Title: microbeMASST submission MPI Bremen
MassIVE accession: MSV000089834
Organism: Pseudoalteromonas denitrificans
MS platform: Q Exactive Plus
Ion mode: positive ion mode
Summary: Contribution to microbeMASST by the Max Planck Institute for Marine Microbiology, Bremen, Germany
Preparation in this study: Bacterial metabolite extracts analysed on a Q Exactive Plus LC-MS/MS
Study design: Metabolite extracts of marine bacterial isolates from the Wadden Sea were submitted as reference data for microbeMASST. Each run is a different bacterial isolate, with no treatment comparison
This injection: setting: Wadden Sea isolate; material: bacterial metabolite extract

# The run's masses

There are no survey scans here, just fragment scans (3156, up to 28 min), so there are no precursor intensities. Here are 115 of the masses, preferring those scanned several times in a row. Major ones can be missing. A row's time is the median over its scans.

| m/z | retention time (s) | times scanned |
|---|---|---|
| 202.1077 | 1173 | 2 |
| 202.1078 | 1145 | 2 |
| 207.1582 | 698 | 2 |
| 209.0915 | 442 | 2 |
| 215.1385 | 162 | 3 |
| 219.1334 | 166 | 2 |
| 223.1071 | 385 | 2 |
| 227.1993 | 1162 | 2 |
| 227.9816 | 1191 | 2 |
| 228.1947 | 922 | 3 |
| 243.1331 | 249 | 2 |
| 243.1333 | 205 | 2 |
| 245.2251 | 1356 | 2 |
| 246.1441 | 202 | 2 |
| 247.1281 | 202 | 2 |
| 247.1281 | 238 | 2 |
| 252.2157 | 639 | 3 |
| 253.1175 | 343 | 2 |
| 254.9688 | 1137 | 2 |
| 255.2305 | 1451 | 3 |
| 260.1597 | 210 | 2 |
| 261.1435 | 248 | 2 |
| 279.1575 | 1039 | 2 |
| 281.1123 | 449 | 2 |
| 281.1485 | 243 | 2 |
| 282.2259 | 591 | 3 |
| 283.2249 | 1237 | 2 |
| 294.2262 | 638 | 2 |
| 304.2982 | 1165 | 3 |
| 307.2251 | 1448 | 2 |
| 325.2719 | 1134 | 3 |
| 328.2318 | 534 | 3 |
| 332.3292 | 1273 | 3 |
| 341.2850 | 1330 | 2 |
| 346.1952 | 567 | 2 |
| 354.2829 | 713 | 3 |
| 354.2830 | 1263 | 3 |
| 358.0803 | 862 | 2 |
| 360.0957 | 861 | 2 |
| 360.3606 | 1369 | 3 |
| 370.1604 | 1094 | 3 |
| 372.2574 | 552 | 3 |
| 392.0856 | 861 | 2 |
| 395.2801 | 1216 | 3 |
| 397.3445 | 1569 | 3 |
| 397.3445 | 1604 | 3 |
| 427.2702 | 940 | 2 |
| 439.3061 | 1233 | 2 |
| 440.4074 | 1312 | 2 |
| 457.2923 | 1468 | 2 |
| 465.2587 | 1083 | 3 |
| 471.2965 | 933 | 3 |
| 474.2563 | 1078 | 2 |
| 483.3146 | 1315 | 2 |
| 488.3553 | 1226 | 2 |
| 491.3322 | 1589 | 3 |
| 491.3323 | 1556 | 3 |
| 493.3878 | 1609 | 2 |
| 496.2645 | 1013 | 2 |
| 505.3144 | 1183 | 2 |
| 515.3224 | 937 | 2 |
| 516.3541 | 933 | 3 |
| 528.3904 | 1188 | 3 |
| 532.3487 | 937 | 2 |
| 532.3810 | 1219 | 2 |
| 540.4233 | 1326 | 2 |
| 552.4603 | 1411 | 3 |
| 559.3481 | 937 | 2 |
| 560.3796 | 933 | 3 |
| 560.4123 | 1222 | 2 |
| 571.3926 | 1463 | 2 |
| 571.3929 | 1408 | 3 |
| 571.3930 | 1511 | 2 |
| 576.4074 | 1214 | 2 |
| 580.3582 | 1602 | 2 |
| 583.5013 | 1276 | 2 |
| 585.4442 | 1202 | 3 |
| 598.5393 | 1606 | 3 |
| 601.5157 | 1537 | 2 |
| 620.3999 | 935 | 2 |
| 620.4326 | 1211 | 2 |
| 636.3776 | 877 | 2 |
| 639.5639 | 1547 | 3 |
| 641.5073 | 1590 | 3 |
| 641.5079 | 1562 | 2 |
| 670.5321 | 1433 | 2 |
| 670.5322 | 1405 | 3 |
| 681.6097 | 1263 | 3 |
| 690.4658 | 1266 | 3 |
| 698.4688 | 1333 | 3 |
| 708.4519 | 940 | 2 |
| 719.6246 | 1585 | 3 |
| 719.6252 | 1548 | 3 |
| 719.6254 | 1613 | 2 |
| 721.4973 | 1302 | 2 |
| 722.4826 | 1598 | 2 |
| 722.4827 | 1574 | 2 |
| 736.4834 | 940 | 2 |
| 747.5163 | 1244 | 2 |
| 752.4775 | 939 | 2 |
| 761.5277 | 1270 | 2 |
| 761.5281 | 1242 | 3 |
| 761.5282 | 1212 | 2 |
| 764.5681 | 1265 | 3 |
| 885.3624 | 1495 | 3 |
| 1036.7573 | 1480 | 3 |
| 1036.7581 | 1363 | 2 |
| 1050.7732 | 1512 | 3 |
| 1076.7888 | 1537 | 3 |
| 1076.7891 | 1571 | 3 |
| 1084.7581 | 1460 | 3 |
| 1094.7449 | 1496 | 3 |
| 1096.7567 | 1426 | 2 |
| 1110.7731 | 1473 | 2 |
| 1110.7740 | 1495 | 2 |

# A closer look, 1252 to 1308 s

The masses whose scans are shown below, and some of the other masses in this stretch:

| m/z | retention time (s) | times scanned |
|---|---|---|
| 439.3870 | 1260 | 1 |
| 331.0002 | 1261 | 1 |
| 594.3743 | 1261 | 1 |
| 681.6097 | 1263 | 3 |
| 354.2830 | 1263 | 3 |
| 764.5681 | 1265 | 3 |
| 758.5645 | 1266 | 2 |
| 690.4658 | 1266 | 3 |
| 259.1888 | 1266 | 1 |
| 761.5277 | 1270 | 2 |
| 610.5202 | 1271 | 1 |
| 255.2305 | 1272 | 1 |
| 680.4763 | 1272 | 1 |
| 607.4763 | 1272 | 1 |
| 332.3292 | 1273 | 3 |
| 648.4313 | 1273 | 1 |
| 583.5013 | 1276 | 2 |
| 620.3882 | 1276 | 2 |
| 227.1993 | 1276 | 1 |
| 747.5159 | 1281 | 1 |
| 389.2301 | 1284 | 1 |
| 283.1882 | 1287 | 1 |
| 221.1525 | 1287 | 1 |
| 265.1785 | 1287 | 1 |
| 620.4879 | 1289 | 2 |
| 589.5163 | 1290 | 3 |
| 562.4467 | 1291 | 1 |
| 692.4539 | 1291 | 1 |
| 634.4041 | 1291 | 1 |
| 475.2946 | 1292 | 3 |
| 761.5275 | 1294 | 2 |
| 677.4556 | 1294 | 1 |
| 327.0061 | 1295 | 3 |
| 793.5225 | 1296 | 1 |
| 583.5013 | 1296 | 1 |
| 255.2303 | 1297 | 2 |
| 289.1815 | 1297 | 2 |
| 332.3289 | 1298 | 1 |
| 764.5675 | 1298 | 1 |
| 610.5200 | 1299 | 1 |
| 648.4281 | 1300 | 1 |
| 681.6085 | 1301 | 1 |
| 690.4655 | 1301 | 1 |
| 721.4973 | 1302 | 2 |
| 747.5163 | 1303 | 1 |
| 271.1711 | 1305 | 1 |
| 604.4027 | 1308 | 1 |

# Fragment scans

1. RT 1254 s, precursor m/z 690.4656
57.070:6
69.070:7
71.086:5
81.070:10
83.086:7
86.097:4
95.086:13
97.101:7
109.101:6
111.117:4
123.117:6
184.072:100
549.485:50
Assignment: Best ion formula, uncertain: C36H69NO9P+. This scan alone may not settle the call.
Peak formulas, by exact mass:
- 549.485 C35H65O4+ loss of CH4NO5P
- 184.072 C5H15NO4P+
- 123.117 C9H15+
- 111.117 C8H15+
- 109.101 C8H13+
- 97.101 C7H13+
- 95.086 C7H11+
- 86.097 C5H12N+
- 83.086 C6H11+
- 81.070 C6H9+
- 71.086 C5H11+
- 69.070 C5H9+
- 57.070 C4H9+

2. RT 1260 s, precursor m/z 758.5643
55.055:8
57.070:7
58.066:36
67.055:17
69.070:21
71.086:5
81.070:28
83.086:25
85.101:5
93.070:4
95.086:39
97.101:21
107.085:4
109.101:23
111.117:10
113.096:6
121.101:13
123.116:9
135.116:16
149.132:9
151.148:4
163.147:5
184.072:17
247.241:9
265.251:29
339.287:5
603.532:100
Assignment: Likely formula C42H80NO8P ([M+H]+, ion C42H81NO8P+). Class: Glycerophospholipids.
Peak formulas, by exact mass:
- 603.532 C39H71O4+ loss of C3H10NO4P
- 265.251 C18H33O+
- 247.241 C18H31+
- 184.072 C5H15NO4P+
- 163.147 C12H19+
- 151.148 C11H19+
- 149.132 C11H17+
- 135.116 C10H15+
- 123.116 C9H15+
- 121.101 C9H13+
- 113.096 C7H13O+
- 111.117 C8H15+
- 109.101 C8H13+
- 107.085 C8H11+
- 97.101 C7H13+
- 95.086 C7H11+
- 93.070 C7H9+
- 85.101 C6H13+
- 83.086 C6H11+
- 81.070 C6H9+
- 71.086 C5H11+
- 69.070 C5H9+
- 67.055 C5H7+
- 58.066 C3H8N+
- 57.070 C4H9+
- 55.055 C4H7+

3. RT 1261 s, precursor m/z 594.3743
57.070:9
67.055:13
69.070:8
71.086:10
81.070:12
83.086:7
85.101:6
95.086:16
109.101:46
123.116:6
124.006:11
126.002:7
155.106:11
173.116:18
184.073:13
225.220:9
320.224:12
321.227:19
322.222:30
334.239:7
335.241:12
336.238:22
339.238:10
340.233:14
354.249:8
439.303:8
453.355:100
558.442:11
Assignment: Best ion formula, uncertain: C29H57NO9P+. Class: Glycerophospholipids.
Peak formulas, by exact mass:
- 453.355 C27H49O5+ loss of C2H8NO4P
- 439.303 C25H43O6+
- 336.238 C16H34NO6+
- 335.241 C17H35O6+
- 322.222 C15H32NO6+
- 321.227 C16H33O6+
- 225.220 C15H29O+
- 184.073 C5H15NO4P+
- 173.116 C9H17O3+
- 155.106 C9H15O2+
- 123.116 C9H15+
- 109.101 C8H13+
- 95.086 C7H11+
- 85.101 C6H13+
- 83.086 C6H11+
- 81.070 C6H9+
- 71.086 C5H11+
- 69.070 C5H9+
- 67.055 C5H7+
- 57.070 C4H9+

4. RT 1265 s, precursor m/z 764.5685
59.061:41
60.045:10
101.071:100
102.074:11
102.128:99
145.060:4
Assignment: Fragments with one fitting formula: 102.128 C6H16N+, 101.071 C4H9N2O+, 60.045 C2H6NO+, 59.061 C2H7N2+. No formula scored well. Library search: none.

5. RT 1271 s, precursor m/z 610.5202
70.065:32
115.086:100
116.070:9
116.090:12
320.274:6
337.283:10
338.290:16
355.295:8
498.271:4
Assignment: Likely formula C36H68N2O5 ([M+H]+, ion C36H69N2O5+). Class: Carboxylic acids and derivatives. What was isolated is the M+1 isotope of that ion.

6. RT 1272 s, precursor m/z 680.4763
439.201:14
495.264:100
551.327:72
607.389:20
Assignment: Tentatively Tris(2,4-di-tert-butylphenyl)phosphate, CC(C)(C)c1ccc(OP(=O)(Oc2ccc(C(C)(C)C)cc2C(C)(C)C)Oc2ccc(C(C)(C)C)cc2C(C)(C)C)c(C(C)(C)C)c1 (C42H63O4P, [M+NH4]+). Class: Organic phosphoric acids and derivatives.
Peak formulas, by exact mass:
- 607.389 C38H56O4P+ loss of C4H11N
- 551.327 C34H48O4P+ loss of C8H19N
- 495.264 C30H40O4P+ loss of C12H27N
- 439.201 C26H32O4P+
Possible structures for C42H63O4P [M+NH4]+ (probability):
- Tris(2,4-di-tert-butylphenyl)phosphate, CC(C)(C)c1ccc(OP(=O)(Oc2ccc(C(C)(C)C)cc2C(C)(C)C)Oc2ccc(C(C)(C)C)cc2C(C)(C)C)c(C(C)(C)C)c1, p=0.64
- none of these, p=0.36

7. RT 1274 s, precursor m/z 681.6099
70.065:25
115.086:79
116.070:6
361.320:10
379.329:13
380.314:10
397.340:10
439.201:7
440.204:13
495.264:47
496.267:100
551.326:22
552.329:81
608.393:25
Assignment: Fragments with one fitting formula: 116.070 C5H10NO2+, 115.086 C5H11N2O+, 70.065 C4H8N+. No formula scored well. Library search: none.

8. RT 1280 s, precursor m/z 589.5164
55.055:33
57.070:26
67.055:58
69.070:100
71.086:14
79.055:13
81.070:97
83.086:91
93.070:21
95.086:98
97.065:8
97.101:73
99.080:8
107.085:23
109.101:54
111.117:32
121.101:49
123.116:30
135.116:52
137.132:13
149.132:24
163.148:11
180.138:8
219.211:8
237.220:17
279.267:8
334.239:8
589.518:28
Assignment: Likely formula C38H70O5 ([M+H-H2O]+, ion C38H69O4+). Class: Glycerolipids.
Peak formulas, by exact mass:
- 589.518 precursor
- 279.267 C19H35O+
- 237.220 C16H29O+
- 219.211 C16H27+
- 163.148 C12H19+
- 149.132 C11H17+
- 137.132 C10H17+
- 135.116 C10H15+
- 123.116 C9H15+
- 121.101 C9H13+
- 111.117 C8H15+
- 109.101 C8H13+
- 107.085 C8H11+
- 99.080 C6H11O+
- 97.101 C7H13+
- 97.065 C6H9O+
- 95.086 C7H11+
- 93.070 C7H9+
- 83.086 C6H11+
- 81.070 C6H9+
- 79.055 C6H7+
- 71.086 C5H11+
- 69.070 C5H9+
- 67.055 C5H7+
- 57.070 C4H9+
- 55.055 C4H7+

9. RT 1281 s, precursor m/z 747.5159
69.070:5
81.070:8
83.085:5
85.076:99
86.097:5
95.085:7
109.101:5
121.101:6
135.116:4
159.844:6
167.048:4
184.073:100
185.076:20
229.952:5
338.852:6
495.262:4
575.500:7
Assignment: Fragments with one fitting formula: 121.101 C9H13+, 95.085 C7H11+, 85.076 C4H9N2+, 83.085 C6H11+, 81.070 C6H9+. No formula scored well. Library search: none.

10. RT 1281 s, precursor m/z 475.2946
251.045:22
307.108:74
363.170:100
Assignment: Tentatively bis(2,4-ditert-butylphenyl) hydrogen phosphate, CC(C)(C)c1ccc(OP(=O)(O)Oc2ccc(C(C)(C)C)cc2C(C)(C)C)c(C(C)(C)C)c1 (C28H43O4P, [M+H]+). Class: Organic phosphoric acids and derivatives.
Peak formulas, by exact mass:
- 363.170 C20H28O4P+ loss of C8H16
- 307.108 C16H20O4P+ loss of C12H24
- 251.045 C12H12O4P+
Possible structures for C28H43O4P [M+H]+ (probability):
- bis(2,4-ditert-butylphenyl) hydrogen phosphate, CC(C)(C)c1ccc(OP(=O)(O)Oc2ccc(C(C)(C)C)cc2C(C)(C)C)c(C(C)(C)C)c1, p=0.58
- none of these, p=0.42

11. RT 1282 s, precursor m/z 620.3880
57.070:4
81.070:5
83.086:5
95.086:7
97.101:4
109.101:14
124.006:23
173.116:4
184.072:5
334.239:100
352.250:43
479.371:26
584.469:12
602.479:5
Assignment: Ion formula C31H59NO9P+; adduct and structure open. This scan alone may not settle the call.

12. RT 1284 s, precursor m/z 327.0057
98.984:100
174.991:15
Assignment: Best ion formula, uncertain: C9H19Cl3O4P+.

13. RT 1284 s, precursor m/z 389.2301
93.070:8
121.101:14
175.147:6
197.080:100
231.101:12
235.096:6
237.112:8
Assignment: Likely formula C23H32O5 ([M+H]+, ion C23H33O5+).
Peak formulas, by exact mass:
- 237.112 C13H17O4+ loss of C10H16O
- 235.096 C13H15O4+ loss of C10H18O
- 231.101 C14H15O3+ loss of C9H18O2
- 197.080 C10H13O4+ loss of C13H20O
- 175.147 C13H19+
- 121.101 C9H13+
- 93.070 C7H9+

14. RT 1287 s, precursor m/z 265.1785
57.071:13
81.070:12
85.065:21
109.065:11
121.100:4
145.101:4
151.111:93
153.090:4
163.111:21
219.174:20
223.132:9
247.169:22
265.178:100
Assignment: Ion formula C16H25O3+; adduct and structure open.
Peak formulas, by exact mass:
- 265.178 precursor
- 247.169 C16H23O2+ loss of H2O
- 223.132 C13H19O3+ loss of C3H6
- 219.174 C15H23O+ loss of CH2O2
- 163.111 C11H15O+ loss of C5H10O2
- 153.090 C9H13O2+ loss of C7H12O
- 151.111 C10H15O+ loss of C6H10O2
- 145.101 C11H13+ loss of C5H12O3
- 121.100 C9H13+ loss of C7H12O3
- 109.065 C7H9O+ loss of C9H16O2
- 85.065 C5H9O+ loss of C11H16O2
- 81.070 C6H9+ loss of C10H16O3
- 57.071 C4H9+

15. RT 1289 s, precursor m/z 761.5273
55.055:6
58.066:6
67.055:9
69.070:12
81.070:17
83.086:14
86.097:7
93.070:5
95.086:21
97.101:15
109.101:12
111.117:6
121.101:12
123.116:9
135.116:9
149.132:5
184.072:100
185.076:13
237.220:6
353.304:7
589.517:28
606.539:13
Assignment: Fragments with one fitting formula: 135.116 C10H15+, 123.116 C9H15+, 121.101 C9H13+, 111.117 C8H15+, 109.101 C8H13+, 97.101 C7H13+, 95.086 C7H11+, 86.097 C5H12N+, 83.086 C6H11+, 81.070 C6H9+, 69.070 C5H9+, 67.055 C5H7+, 58.066 C3H8N+, 55.055 C4H7+. No formula scored well. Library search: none.

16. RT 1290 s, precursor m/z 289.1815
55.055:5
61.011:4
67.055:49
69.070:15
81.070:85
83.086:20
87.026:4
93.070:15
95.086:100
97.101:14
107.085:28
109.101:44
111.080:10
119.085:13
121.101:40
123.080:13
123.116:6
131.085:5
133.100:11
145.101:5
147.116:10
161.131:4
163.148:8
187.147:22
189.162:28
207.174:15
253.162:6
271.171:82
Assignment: Likely formula C15H28O3S ([M+H]+, ion C15H29O3S+).
Peak formulas, by exact mass:
- 271.171 C15H27O2S+ loss of H2O
- 253.162 C15H25OS+ loss of 2 H2O
- 207.174 C14H23O+
- 187.147 C14H19+
- 163.148 C12H19+
- 161.131 C12H17+
- 147.116 C11H15+
- 145.101 C11H13+
- 133.100 C10H13+
- 131.085 C10H11+
- 123.116 C9H15+ loss of C6H14O3S
- 123.080 C8H11O+
- 121.101 C9H13+
- 119.085 C9H11+
- 111.080 C7H11O+ loss of C8H18O2S
- 109.101 C8H13+ loss of C7H16O3S
- 107.085 C8H11+
- 97.101 C7H13+ loss of C8H16O3S
- 95.086 C7H11+ loss of C8H18O3S
- 93.070 C7H9+
- 87.026 C4H7S+
- 83.086 C6H11+
- 81.070 C6H9+
- 69.070 C5H9+
- 67.055 C5H7+
- 61.011 C2H5S+
- 55.055 C4H7+

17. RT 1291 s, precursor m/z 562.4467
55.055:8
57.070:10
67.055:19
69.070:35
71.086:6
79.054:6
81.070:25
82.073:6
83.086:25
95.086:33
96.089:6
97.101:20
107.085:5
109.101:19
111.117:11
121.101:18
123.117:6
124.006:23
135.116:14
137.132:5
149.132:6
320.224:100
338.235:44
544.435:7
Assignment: Likely formula C31H63NO5S ([M+H]+, ion C31H64NO5S+). Class: Fatty Acyls.
Peak formulas, by exact mass:
- 338.235 C16H36NO4S+
- 320.224 C16H34NO3S+
- 149.132 C11H17+
- 137.132 C10H17+
- 135.116 C10H15+
- 124.006 C2H6NO3S+
- 123.117 C9H15+
- 121.101 C9H13+
- 111.117 C8H15+
- 109.101 C8H13+
- 107.085 C8H11+
- 97.101 C7H13+
- 95.086 C7H11+
- 83.086 C6H11+
- 81.070 C6H9+
- 79.054 C6H7+
- 71.086 C5H11+
- 69.070 C5H9+
- 67.055 C5H7+
- 57.070 C4H9+
- 55.055 C4H7+

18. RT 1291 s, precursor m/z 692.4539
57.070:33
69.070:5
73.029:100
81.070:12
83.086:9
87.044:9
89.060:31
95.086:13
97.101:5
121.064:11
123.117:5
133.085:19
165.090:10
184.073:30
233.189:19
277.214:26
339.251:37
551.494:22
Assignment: Likely formula C35H62O12 ([M+NH4]+, ion C35H66NO12+).
Peak formulas, by exact mass:
- 339.251 C20H35O4+
- 233.189 C16H25O+
- 165.090 C10H13O2+
- 133.085 C6H13O3+
- 123.117 C9H15+
- 121.064 C8H9O+
- 97.101 C7H13+
- 95.086 C7H11+
- 89.060 C4H9O2+
- 87.044 C4H7O2+
- 83.086 C6H11+
- 81.070 C6H9+
- 73.029 C3H5O2+
- 69.070 C5H9+
- 57.070 C4H9+
Possible structures for C35H62O12 [M+NH4]+ (probability):
- CCCCCCCCc1ccc(OCCOCCOCCOCCOCCOCCOCCOCCOCCOCCC(=O)O)cc1, p=0.18
- CCCCCCCCc1ccc(OCCOCCOCCOCCOCCOCCOCCOCCOCCOCC(=O)OC)cc1, p=0.06
- CC(C)(C)CC(C)(C)c1ccc(OCCOCCOCCOCCOCCOCCOCCOCCOCCOCCC(=O)O)cc1 (in silico), p=0.03
- none of these, p=0.73

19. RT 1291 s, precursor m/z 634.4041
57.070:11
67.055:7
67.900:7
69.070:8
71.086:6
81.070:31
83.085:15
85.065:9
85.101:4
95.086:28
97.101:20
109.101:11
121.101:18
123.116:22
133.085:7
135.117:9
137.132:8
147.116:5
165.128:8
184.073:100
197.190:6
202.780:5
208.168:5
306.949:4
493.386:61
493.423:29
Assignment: Ion formula C32H61NO9P+; adduct and structure open. Class: Glycerophospholipids.
Peak formulas, by exact mass:
- 493.423 C31H57O4+ loss of CH4NO5P
- 493.386 C30H53O5+ loss of C2H8NO4P
- 197.190 C13H25O+
- 184.073 C5H15NO4P+
- 165.128 C11H17O+
- 147.116 C11H15+
- 137.132 C10H17+
- 135.117 C10H15+
- 123.116 C9H15+
- 121.101 C9H13+
- 109.101 C8H13+
- 97.101 C7H13+
- 95.086 C7H11+
- 85.101 C6H13+
- 85.065 C5H9O+
- 83.085 C6H11+
- 81.070 C6H9+
- 71.086 C5H11+
- 69.070 C5H9+
- 67.055 C5H7+
- 57.070 C4H9+

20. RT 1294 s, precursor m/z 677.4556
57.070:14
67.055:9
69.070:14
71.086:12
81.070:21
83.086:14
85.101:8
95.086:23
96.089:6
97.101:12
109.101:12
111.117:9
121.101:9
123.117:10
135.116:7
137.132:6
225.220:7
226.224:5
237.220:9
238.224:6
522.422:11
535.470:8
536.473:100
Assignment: Fragments with one fitting formula: 137.132 C10H17+, 135.116 C10H15+, 123.117 C9H15+, 121.101 C9H13+, 111.117 C8H15+, 109.101 C8H13+, 97.101 C7H13+, 95.086 C7H11+, 85.101 C6H13+, 83.086 C6H11+, 81.070 C6H9+, 71.086 C5H11+, 69.070 C5H9+, 67.055 C5H7+, 57.070 C4H9+. No formula scored well. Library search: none.

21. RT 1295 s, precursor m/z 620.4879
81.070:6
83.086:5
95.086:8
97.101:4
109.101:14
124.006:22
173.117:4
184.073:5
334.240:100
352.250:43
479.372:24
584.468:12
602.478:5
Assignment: Tentatively Sulfobacin A, CC(C)CCCCCCCCCCCC(O)CC(=O)NC(CS(=O)(=O)O)C(O)CCCCCCCCCCCC(C)C or a related isomer (C34H69NO6S, [M+H]+). Class: Fatty Acyls.
Peak formulas, by exact mass:
- 602.478 C34H68NO5S+ loss of H2O
- 584.468 C34H66NO4S+ loss of 2 H2O
- 352.250 C17H38NO4S+
- 334.240 C17H36NO3S+
- 173.117 C9H17O3+
- 124.006 C2H6NO3S+
- 109.101 C8H13+
- 97.101 C7H13+
- 95.086 C7H11+
- 83.086 C6H11+
- 81.070 C6H9+

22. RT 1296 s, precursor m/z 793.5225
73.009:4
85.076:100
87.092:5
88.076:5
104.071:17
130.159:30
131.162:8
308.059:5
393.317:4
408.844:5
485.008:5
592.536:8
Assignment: Fragments with one fitting formula: 130.159 C8H20N+, 104.071 C4H10NO2+, 85.076 C4H9N2+. No formula scored well. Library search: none.

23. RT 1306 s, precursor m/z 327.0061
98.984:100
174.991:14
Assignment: Best ion formula, uncertain: C9H19Cl3O4P+.

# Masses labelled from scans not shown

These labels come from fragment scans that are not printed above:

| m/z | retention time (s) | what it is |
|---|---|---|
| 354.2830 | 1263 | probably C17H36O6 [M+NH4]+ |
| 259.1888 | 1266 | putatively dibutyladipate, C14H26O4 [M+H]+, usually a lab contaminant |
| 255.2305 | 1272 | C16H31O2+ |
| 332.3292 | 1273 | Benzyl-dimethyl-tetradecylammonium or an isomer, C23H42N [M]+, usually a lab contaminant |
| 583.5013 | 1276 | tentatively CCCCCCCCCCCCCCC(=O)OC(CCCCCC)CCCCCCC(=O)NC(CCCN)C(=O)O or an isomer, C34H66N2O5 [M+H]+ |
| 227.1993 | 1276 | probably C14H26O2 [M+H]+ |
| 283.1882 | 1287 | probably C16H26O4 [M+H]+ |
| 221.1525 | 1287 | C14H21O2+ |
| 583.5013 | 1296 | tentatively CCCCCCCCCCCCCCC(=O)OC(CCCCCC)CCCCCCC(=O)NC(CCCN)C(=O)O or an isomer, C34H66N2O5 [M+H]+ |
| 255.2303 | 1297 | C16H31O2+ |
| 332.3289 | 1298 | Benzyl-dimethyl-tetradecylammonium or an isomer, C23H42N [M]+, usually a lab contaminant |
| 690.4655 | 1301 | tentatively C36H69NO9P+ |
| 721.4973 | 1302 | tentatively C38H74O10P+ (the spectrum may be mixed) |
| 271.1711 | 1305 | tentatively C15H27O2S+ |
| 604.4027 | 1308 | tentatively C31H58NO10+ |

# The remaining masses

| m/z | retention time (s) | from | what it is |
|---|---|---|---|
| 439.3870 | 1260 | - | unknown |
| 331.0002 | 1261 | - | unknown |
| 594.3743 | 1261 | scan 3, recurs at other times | tentatively C29H57NO9P+ (perhaps background, or a peak's tail) |
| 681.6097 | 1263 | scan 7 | unknown |
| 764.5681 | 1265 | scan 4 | unknown |
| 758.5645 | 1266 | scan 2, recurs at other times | probably C42H80NO8P [M+H]+ (perhaps background, or a peak's tail) |
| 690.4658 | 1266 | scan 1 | tentatively C36H69NO9P+ |
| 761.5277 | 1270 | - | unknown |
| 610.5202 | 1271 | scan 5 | perhaps an isotope peak of C36H69N2O5+ |
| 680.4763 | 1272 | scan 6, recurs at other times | tentatively Tris(2,4-di-tert-butylphenyl)phosphate, C42H63O4P [M+NH4]+, usually a lab contaminant (perhaps background, or a peak's tail) |
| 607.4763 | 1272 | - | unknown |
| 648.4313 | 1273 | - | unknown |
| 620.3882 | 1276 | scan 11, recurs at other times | probably C31H59NO9P+ (perhaps background, or a peak's tail) |
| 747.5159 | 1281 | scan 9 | unknown |
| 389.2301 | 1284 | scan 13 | probably C23H32O5 [M+H]+ |
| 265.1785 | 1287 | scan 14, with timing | probably [M+H-H2O]+ of the molecule that gives 283.1882 (C16H26O4) |
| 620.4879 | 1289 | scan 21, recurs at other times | tentatively Sulfobacin A or an isomer, C34H69NO6S [M+H]+ (perhaps background, or a peak's tail) |
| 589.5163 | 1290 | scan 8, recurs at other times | probably C38H70O5 [M+H-H2O]+ (perhaps background, or a peak's tail) |
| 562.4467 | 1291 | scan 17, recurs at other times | probably C31H63NO5S [M+H]+ (perhaps background, or a peak's tail) |
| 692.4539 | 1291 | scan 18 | probably C35H62O12 [M+NH4]+ |
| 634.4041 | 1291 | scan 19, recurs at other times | C32H61NO9P+ (perhaps background, or a peak's tail) |
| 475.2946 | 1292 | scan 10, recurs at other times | tentatively bis(2,4-ditert-butylphenyl) hydrogen phosphate, C28H43O4P [M+H]+, usually a lab contaminant (perhaps background, or a peak's tail) |
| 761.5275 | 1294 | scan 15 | unknown |
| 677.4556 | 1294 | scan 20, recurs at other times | unknown (perhaps background, or a peak's tail) |
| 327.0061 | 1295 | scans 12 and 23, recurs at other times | tentatively C9H19Cl3O4P+ (perhaps background, or a peak's tail) |
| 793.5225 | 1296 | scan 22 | unknown |
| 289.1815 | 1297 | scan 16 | probably C15H28O3S [M+H]+ |
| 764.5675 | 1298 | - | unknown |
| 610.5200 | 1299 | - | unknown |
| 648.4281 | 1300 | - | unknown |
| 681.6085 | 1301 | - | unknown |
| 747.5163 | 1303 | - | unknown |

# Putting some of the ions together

- At 1287 s, 2 masses probably come from one molecule, C16H26O4: 283.1882 [M+H]+ and 265.1785 [M+H-H2O]+.